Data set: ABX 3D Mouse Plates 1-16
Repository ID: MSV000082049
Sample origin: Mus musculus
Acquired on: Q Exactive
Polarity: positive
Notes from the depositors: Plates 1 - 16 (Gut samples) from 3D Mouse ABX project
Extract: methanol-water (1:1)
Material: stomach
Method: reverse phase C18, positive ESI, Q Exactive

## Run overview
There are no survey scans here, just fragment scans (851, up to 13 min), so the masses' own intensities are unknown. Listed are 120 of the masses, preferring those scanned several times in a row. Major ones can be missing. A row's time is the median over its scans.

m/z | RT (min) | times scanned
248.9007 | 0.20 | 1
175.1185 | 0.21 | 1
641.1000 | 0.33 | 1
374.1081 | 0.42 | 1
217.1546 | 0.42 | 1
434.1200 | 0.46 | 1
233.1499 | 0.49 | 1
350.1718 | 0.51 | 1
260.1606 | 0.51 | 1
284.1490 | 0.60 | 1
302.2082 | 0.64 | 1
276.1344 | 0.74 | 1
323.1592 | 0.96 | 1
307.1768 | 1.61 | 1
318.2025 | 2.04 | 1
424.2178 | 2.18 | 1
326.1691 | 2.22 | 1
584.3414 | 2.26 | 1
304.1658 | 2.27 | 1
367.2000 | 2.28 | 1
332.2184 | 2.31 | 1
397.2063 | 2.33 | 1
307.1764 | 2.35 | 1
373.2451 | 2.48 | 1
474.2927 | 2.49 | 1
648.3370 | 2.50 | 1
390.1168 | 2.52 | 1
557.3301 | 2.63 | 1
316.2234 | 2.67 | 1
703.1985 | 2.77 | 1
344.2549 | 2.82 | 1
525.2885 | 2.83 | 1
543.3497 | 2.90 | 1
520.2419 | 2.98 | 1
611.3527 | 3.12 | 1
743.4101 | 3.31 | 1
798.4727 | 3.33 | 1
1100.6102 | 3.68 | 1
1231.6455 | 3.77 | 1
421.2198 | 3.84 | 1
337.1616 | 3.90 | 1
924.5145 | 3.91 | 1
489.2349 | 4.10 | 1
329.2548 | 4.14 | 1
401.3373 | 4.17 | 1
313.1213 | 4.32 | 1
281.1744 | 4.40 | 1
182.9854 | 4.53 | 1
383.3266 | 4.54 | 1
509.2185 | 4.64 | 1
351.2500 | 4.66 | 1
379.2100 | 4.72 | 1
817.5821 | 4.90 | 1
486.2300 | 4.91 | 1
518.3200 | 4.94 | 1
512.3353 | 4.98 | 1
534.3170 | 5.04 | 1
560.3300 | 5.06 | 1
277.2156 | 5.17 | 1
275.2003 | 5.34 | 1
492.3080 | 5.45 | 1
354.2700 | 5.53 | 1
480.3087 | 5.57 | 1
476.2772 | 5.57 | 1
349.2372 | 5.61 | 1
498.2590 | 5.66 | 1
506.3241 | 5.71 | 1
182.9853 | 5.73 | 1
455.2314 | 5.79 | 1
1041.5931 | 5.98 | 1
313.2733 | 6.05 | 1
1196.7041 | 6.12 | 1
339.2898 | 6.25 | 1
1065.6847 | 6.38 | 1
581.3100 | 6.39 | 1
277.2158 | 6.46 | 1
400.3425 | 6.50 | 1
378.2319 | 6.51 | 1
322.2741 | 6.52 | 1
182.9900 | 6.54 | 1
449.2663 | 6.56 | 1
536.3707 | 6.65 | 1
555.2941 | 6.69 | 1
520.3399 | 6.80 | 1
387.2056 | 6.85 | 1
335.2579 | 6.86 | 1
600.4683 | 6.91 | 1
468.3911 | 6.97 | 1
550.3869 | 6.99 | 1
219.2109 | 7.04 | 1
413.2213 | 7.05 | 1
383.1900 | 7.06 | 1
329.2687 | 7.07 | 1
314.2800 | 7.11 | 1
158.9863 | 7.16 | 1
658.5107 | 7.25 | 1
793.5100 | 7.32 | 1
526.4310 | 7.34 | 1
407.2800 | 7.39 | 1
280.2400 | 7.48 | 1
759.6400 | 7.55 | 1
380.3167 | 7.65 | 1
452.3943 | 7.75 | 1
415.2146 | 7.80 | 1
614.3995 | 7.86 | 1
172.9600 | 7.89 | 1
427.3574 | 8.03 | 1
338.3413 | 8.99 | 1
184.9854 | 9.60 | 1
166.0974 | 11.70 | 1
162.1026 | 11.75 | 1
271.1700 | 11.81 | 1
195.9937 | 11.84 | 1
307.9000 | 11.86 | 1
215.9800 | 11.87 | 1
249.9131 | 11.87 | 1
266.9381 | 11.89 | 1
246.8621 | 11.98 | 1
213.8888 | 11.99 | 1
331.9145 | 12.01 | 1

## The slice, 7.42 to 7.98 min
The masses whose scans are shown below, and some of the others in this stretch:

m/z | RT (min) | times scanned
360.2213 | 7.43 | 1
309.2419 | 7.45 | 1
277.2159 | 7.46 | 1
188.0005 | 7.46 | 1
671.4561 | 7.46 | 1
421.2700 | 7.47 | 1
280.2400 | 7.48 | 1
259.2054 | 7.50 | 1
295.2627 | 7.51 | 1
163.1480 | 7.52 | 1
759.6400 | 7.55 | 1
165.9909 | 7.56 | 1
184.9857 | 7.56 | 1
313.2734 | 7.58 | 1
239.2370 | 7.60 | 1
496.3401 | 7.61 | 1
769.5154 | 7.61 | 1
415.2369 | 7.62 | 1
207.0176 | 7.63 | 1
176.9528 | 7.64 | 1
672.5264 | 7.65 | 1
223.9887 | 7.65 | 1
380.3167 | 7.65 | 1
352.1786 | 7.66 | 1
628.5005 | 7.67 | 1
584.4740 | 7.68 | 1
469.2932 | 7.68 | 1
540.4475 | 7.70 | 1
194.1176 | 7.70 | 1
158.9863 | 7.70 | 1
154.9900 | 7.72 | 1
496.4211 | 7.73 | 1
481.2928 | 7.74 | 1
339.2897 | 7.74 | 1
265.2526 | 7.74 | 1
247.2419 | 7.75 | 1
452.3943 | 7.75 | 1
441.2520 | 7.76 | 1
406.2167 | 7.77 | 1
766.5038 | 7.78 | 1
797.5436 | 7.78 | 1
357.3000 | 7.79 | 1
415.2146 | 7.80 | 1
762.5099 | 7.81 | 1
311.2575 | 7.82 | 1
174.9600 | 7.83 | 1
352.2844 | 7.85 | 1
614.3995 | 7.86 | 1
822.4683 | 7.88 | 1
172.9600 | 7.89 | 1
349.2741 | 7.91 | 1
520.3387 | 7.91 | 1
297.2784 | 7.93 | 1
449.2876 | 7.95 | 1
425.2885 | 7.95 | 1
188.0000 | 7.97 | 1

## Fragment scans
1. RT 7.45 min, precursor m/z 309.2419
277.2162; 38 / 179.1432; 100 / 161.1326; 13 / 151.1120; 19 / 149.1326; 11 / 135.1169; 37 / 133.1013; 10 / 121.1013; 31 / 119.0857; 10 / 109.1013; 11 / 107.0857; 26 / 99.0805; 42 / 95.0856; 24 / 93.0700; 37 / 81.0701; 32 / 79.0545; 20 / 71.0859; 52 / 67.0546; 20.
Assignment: Tentatively the lipid FA 18:3;O methyl ester (C19H32O3, [M+H]+). Estimated probability 0.65.
Annotated peaks: 67.0546 = C5H7+ | 71.0859 = C5H11+ | 79.0545 = C6H7+ | 81.0701 = C6H9+ | 93.0700 = C7H9+ | 95.0856 = C7H11+ | 99.0805 = C6H11O+ | 107.0857 = C8H11+ | 109.1013 = C8H13+ | 119.0857 = C9H11+ | 121.1013 = C9H13+ | 133.1013 = C10H13+ | 135.1169 = C10H15+ | 149.1326 = C11H17+ | 151.1120 = C10H15O+ | 161.1326 = C12H17+ | 179.1432 = C12H19O+ | 277.2162 = C18H29O2+

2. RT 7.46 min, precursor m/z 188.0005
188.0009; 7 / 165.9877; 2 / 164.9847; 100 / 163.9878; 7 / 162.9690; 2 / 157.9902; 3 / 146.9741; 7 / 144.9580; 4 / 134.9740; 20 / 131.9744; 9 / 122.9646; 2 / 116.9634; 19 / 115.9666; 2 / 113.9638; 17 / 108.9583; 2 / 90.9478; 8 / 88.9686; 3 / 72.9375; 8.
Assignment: Reads as inorganic or metal-containing ion. Estimated probability 0.80.

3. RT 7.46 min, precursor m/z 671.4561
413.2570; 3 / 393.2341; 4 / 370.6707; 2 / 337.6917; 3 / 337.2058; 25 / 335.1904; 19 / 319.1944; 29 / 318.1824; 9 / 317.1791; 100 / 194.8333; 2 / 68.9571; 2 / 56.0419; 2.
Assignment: Candidate ion formulas, none certain: C37H69O6P2+ 0.49. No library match.

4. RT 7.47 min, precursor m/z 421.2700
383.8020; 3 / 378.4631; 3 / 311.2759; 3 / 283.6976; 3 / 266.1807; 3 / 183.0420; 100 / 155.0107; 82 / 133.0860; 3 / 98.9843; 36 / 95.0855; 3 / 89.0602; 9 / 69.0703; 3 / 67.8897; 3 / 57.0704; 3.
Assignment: Small ions: 89.0602 C4H9O2+. Candidate ion formulas, none certain: C21H42O6P+ 0.27. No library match.

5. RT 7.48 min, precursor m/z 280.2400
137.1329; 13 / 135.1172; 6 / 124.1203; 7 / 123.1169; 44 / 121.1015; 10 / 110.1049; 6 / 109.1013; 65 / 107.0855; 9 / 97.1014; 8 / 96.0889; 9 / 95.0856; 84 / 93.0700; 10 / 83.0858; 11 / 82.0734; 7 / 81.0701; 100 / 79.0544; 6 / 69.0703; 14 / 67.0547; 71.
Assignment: Small ions: 137.1329 C10H17+, 135.1172 C10H15+, 123.1169 C9H15+, 121.1015 C9H13+, 109.1013 C8H13+, 107.0855 C8H11+, 97.1014 C7H13+, 95.0856 C7H11+, 93.0700 C7H9+, 83.0858 C6H11+, 81.0701 C6H9+, 79.0544 C6H7+, 69.0703 C5H9+, 67.0547 C5H7+. Formula: undetermined. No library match.

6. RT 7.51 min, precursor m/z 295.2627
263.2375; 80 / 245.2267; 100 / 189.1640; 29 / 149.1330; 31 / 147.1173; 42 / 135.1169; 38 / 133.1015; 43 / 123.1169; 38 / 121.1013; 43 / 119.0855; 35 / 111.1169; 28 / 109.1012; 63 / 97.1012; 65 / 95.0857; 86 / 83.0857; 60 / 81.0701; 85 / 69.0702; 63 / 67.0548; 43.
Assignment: Tentatively the lipid FA 18:1;O methyl ester (C19H36O3, [M+H-H2O]+). Estimated probability 0.66.
Annotated peaks: 67.0548 = C5H7+ | 69.0702 = C5H9+ | 81.0701 = C6H9+ | 83.0857 = C6H11+ | 95.0857 = C7H11+ | 97.1012 = C7H13+ | 109.1012 = C8H13+ | 111.1169 = C8H15+ | 119.0855 = C9H11+ | 121.1013 = C9H13+ | 123.1169 = C9H15+ | 133.1015 = C10H13+ | 135.1169 = C10H15+ | 147.1173 = C11H15+ | 149.1330 = C11H17+ | 245.2267 = C18H29+ | 263.2375 = C18H31O+

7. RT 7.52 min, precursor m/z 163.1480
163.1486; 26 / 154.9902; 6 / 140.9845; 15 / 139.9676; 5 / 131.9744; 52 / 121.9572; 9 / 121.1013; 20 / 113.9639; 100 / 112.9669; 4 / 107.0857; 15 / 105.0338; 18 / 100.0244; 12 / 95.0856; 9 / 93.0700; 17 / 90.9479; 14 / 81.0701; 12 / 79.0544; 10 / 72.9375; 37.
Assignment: Tentative composition C12H19+. Some main peaks are unassigned, so the spectrum may be mixed.

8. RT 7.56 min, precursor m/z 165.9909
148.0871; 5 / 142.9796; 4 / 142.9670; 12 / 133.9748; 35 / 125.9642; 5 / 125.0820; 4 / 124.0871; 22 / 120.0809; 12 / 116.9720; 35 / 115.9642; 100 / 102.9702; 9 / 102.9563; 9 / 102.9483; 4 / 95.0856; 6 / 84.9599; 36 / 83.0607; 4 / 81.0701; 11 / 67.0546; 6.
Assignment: Reads as inorganic or metal-containing ion. Estimated probability 0.80.

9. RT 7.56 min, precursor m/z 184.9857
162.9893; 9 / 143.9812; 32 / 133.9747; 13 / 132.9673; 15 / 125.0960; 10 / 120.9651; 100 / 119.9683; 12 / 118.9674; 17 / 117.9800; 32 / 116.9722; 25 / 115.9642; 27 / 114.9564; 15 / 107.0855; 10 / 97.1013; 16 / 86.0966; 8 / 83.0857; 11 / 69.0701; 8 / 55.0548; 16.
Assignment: Reads as inorganic or metal-containing ion. Estimated probability 0.80.

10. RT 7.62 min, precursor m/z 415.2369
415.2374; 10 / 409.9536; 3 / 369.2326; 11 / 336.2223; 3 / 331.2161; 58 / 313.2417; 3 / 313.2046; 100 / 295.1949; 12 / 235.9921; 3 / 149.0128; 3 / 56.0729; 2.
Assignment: Mass differences fit CH2O2 to 369.2326. Candidate ion formulas, none certain: C19H35N4O4S+ 0.46. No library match.

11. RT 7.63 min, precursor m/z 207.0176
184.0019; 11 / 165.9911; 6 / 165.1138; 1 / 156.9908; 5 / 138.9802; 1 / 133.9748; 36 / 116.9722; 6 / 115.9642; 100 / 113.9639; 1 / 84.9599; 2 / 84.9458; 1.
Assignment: Reads as inorganic or metal-containing ion. This scan alone may not settle the call. Estimated probability 0.78.

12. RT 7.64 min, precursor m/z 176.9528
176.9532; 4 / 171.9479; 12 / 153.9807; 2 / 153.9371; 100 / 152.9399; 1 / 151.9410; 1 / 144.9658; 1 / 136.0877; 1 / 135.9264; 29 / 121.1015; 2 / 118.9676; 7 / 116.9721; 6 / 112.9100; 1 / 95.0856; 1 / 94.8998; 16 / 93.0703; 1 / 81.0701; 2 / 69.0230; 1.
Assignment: Reads as inorganic or metal-containing ion. Estimated probability 0.80.

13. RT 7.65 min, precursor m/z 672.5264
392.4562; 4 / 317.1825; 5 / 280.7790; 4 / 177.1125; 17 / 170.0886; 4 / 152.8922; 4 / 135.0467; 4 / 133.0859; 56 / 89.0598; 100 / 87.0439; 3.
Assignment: [M+NH4]+ of C34H70O11; a weak lead is CCCCCCCCCCCCCCOCCOCCOCCOCCOCCOCCOCCOCCOCCOCCO or something close to it. Estimated probability 0.68. Likely class: Organooxygen compounds.
Annotated peaks: 89.0598 = C4H9O2+ | 133.0859 = C6H13O3+ | 177.1125 = C8H17O4+

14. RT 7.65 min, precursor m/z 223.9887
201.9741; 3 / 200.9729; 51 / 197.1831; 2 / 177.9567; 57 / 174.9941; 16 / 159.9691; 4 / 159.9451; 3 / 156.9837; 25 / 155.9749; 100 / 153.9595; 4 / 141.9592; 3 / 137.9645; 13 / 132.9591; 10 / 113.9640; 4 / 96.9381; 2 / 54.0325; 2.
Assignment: Reads as inorganic or metal-containing ion. Estimated probability 0.80.

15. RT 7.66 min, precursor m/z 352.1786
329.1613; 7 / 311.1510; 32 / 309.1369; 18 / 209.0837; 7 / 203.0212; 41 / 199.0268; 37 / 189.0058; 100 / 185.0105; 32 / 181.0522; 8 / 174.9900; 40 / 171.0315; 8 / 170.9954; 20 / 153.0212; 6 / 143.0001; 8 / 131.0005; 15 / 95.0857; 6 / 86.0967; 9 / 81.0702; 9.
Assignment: Reads as metal adduct ion. Estimated probability 0.76.

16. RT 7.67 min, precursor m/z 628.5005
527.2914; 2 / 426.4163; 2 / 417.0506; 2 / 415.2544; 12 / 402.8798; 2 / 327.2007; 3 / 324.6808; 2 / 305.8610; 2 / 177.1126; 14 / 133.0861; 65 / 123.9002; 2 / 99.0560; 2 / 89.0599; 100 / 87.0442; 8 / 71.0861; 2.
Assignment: [M+NH4]+ of C32H66O10; a weak lead is CCCCCCCCCCCCCCOCCOCCOCCOCCOCCOCCOCCOCCOCCO or something close to it. Estimated probability 0.66. Likely class: Organooxygen compounds.
Annotated peaks: 87.0442 = C4H7O2+ | 89.0599 = C4H9O2+ | 133.0861 = C6H13O3+ | 177.1126 = C8H17O4+ | 415.2544 = C18H39O10+

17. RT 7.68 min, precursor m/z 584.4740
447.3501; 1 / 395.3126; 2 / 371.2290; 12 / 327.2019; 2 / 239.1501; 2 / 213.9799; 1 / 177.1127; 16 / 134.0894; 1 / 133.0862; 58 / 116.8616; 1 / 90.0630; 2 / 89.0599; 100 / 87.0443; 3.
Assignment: [M+NH4]+ of C30H62O9; a weak lead is CCCCCCCCCCCCCCOCCOCCOCCOCCOCCOCCOCCOCCO or something close to it. Estimated probability 0.60. Likely class: Organooxygen compounds.
Annotated peaks: 89.0599 = C4H9O2+ | 133.0862 = C6H13O3+ | 177.1127 = C8H17O4+ | 371.2290 = C16H35O9+

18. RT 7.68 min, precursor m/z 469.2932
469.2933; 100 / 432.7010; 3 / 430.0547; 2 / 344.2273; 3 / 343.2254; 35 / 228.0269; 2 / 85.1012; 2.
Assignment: Tentative composition C27H42NaO5+. This scan alone may not settle the call. Estimated probability 0.82.
Annotated peaks: 85.1012 = C6H13+ | 343.2254 = C20H32NaO3+ | 469.2933 = precursor

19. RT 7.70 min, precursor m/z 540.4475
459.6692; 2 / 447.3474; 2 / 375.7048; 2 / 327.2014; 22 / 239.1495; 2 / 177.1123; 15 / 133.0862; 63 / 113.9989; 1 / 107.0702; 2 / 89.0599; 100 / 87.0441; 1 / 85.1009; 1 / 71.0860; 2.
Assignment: [M+NH4]+ of C28H58O8; a weak lead is CCCCCCCCCCCCCCOCCOCCOCCOCCOCCOCCOCCO or something close to it. Estimated probability 0.61. Likely class: Organooxygen compounds.
Annotated peaks: 327.2014 = C14H31O8+

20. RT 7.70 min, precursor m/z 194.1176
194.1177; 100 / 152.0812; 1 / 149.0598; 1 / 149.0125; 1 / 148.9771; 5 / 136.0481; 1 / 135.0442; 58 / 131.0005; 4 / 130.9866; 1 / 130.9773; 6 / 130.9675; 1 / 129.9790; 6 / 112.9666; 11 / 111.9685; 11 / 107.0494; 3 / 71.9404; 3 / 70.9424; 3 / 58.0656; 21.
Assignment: Likely formula C11H16NO2 ([M]+, ion C11H16NO2+). Estimated probability 0.74.
Annotated peaks: 58.0656 = C3H8N+ | 107.0494 = C7H7O+ | 135.0442 = C8H7O2+ | 194.1177 = precursor
Chance of each structure for C11H16NO2 [M]+: (4-carboxyphenyl)methyl-trimethylazanium, C[N+](C)(C)Cc1ccc(C(=O)O)cc1, p=0.51 | none of these, p=0.49

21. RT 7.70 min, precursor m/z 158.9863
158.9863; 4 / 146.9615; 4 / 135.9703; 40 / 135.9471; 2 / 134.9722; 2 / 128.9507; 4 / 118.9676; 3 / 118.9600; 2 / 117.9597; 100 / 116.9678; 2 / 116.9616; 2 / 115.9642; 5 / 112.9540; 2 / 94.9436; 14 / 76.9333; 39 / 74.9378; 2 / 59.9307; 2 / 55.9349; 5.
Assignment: Reads as inorganic or metal-containing ion. Estimated probability 0.80.

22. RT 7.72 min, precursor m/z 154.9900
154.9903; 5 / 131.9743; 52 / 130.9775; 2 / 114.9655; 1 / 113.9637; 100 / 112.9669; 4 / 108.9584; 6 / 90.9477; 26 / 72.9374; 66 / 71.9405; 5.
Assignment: Reads as inorganic or metal-containing ion. Estimated probability 0.80.

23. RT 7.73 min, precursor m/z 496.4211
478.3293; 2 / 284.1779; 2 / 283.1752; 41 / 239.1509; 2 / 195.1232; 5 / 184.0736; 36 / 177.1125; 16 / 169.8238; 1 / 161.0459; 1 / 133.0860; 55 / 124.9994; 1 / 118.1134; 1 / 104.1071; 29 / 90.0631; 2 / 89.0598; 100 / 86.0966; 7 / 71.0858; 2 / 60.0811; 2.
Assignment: Small ions: 133.0860 C6H13O3+, 104.1071 C5H14NO+, 89.0598 C4H9O2+, 86.0966 C5H12N+. Formula: undetermined. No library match.

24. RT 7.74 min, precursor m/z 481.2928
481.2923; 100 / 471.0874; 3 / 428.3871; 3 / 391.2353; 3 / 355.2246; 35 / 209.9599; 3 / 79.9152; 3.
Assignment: Tentative composition C28H42NaO5+. This ion alone may not settle the call. Estimated probability 0.52.
Annotated peaks: 355.2246 = C21H32NaO3+ | 481.2923 = precursor

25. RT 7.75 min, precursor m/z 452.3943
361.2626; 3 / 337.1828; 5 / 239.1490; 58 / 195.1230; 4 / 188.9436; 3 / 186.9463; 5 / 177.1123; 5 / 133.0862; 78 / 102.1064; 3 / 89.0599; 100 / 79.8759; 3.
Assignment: Likely CCCCCCCCCCCCCCOCCOCCOCCOCCOCCO or a close isomer (C24H50O6, [M+NH4]+). Estimated probability 0.74. Likely class: Organooxygen compounds.
Annotated peaks: 239.1490 = C10H23O6+

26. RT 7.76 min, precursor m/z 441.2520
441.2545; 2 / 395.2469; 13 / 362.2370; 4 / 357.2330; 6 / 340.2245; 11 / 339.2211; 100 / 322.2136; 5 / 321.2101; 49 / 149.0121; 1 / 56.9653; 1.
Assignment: Mass differences fit CH2O2 to 395.2469. Candidate ion formulas, none certain: C21H37N4O4S+ 0.15. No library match.

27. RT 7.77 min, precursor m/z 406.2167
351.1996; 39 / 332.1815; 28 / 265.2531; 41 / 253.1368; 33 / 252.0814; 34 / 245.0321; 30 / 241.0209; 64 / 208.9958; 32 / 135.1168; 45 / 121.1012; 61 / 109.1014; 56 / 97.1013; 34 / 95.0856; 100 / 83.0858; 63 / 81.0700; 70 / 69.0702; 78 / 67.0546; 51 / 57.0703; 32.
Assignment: Small ions: 135.1168 C10H15+, 121.1012 C9H13+, 109.1014 C8H13+, 97.1013 C7H13+, 95.0856 C7H11+, 83.0858 C6H11+, 81.0700 C6H9+, 69.0702 C5H9+, 67.0546 C5H7+, 57.0703 C4H9+. Candidate ion formulas, none certain: C21H32N3O3S+ 0.08. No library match.

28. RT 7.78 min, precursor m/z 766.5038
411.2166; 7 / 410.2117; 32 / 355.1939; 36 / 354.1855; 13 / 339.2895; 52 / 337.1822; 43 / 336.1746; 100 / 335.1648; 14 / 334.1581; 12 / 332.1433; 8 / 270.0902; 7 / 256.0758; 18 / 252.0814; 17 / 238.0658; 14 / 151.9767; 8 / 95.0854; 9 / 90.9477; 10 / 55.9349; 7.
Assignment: Small ions: 95.0854 C7H11+. Formula: undetermined. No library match.

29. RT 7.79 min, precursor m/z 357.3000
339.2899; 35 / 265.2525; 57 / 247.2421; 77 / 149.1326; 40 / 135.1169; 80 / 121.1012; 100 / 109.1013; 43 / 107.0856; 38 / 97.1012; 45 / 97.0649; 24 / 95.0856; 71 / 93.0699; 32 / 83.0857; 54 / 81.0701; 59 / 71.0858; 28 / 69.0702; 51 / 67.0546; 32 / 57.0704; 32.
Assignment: Tentatively the lipid MG 18:1 (C21H40O4, [M+H]+). Estimated probability 0.51.
Annotated peaks: 57.0704 = C4H9+ | 67.0546 = C5H7+ | 69.0702 = C5H9+ | 71.0858 = C5H11+ | 81.0701 = C6H9+ | 83.0857 = C6H11+ | 93.0699 = C7H9+ | 95.0856 = C7H11+ | 97.0649 = C6H9O+ | 97.1012 = C7H13+ | 107.0856 = C8H11+ | 109.1013 = C8H13+ | 121.1012 = C9H13+ | 135.1169 = C10H15+ | 149.1326 = C11H17+ | 247.2421 = C18H31+ | 265.2525 = C18H33O+ | 339.2899 = C21H39O3+

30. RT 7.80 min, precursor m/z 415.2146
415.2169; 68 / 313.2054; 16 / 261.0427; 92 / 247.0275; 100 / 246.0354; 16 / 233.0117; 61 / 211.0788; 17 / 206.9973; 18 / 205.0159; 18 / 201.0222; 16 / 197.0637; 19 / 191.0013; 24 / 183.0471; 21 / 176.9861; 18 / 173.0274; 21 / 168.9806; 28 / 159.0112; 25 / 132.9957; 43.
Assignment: Probably not a sample metabolite as such: calcium adduct ion, CaC15H39N2O6S+. Estimated probability 0.52.

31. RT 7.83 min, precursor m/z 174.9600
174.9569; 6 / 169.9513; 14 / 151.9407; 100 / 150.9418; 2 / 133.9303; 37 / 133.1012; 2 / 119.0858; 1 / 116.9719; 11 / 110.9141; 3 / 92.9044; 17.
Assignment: Reads as inorganic or metal-containing ion. Estimated probability 0.80.

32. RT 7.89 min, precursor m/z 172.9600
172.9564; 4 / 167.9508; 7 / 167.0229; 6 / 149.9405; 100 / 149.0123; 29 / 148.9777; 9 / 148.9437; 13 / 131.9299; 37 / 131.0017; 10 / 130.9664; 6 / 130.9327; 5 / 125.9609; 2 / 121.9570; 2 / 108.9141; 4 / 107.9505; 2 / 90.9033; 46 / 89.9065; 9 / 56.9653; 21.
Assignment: Reads as inorganic or metal-containing ion. Estimated probability 0.80.

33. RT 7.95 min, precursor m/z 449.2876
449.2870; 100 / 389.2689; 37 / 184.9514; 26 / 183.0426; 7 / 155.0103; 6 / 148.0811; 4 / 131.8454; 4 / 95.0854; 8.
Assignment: Tentative composition C24H42NaO6+. This scan alone may not settle the call. Estimated probability 0.82.
Annotated peaks: 95.0854 = C7H11+ | 389.2689 = C24H37O4+ | 449.2870 = precursor

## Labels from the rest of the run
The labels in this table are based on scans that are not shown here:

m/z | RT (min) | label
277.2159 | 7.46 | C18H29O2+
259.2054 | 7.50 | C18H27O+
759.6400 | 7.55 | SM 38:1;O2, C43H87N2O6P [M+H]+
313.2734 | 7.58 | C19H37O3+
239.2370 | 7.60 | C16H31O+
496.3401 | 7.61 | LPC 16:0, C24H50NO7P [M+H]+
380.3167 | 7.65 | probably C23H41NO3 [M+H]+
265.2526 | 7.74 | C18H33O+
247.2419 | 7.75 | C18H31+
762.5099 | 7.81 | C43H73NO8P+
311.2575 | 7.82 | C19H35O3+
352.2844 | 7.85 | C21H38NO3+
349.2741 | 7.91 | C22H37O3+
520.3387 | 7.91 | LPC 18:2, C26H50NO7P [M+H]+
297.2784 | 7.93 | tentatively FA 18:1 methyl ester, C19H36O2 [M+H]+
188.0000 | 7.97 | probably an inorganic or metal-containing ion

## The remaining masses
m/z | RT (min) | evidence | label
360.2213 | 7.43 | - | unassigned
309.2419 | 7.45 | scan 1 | tentatively FA 18:3;O methyl ester, C19H32O3 [M+H]+
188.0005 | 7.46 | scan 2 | probably an inorganic or metal-containing ion
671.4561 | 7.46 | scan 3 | unassigned
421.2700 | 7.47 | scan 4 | unassigned
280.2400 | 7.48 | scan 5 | unassigned
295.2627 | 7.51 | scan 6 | tentatively FA 18:1;O methyl ester, C19H36O3 [M+H-H2O]+
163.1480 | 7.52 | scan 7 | tentatively C12H19+ (the spectrum may be mixed)
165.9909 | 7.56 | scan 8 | probably an inorganic or metal-containing ion
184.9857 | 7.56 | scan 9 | probably an inorganic or metal-containing ion
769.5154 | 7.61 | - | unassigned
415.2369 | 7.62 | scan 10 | unassigned
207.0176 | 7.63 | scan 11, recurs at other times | probably an inorganic or metal-containing ion (perhaps background, or a peak's tail)
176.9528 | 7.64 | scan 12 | probably an inorganic or metal-containing ion
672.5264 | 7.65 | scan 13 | tentatively CCCCCCCCCCCCCCOCCOCCOCCOCCOCCOCCOCCOCCOCCOCCO or an isomer, C34H70O11 [M+NH4]+, usually a lab contaminant
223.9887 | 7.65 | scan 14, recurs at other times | probably an inorganic or metal-containing ion (perhaps background, or a peak's tail)
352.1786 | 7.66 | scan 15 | probably a metal adduct ion
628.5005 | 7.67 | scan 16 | tentatively CCCCCCCCCCCCCCOCCOCCOCCOCCOCCOCCOCCOCCOCCO or an isomer, C32H66O10 [M+NH4]+, usually a lab contaminant
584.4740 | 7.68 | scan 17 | tentatively CCCCCCCCCCCCCCOCCOCCOCCOCCOCCOCCOCCOCCO or an isomer, C30H62O9 [M+NH4]+, usually a lab contaminant
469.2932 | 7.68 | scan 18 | tentatively C27H42NaO5+
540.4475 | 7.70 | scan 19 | tentatively CCCCCCCCCCCCCCOCCOCCOCCOCCOCCOCCOCCO or an isomer, C28H58O8 [M+NH4]+, usually a lab contaminant
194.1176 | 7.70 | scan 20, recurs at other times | probably C11H16NO2 [M]+ (perhaps background, or a peak's tail)
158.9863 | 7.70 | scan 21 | probably an inorganic or metal-containing ion
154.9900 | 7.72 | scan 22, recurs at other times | probably an inorganic or metal-containing ion (perhaps background, or a peak's tail)
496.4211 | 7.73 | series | probably a PEG-type polymer or detergent, one of a series with steps of C2H4O
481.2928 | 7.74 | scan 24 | tentatively C28H42NaO5+
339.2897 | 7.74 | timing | probably [M+H-H2O]+ of the molecule that gives 357.3000 (tentatively MG 18:1)
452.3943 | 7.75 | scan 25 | likely CCCCCCCCCCCCCCOCCOCCOCCOCCOCCO or an isomer, C24H50O6 [M+NH4]+, usually a lab contaminant
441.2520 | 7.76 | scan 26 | unassigned
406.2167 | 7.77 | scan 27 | unassigned
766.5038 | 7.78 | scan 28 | unassigned
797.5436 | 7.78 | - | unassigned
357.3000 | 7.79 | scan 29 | tentatively MG 18:1, C21H40O4 [M+H]+
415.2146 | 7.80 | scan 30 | probably a calcium adduct ion
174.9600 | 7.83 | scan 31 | probably an inorganic or metal-containing ion
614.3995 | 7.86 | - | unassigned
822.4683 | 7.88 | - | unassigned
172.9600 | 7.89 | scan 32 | probably an inorganic or metal-containing ion
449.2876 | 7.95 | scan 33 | tentatively C24H42NaO6+
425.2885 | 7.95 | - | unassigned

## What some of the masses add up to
- At 7.79 min, 2 masses probably come from one molecule, tentatively MG 18:1 (C21H40O4): 357.3000 [M+H]+ and 339.2897 [M+H-H2O]+.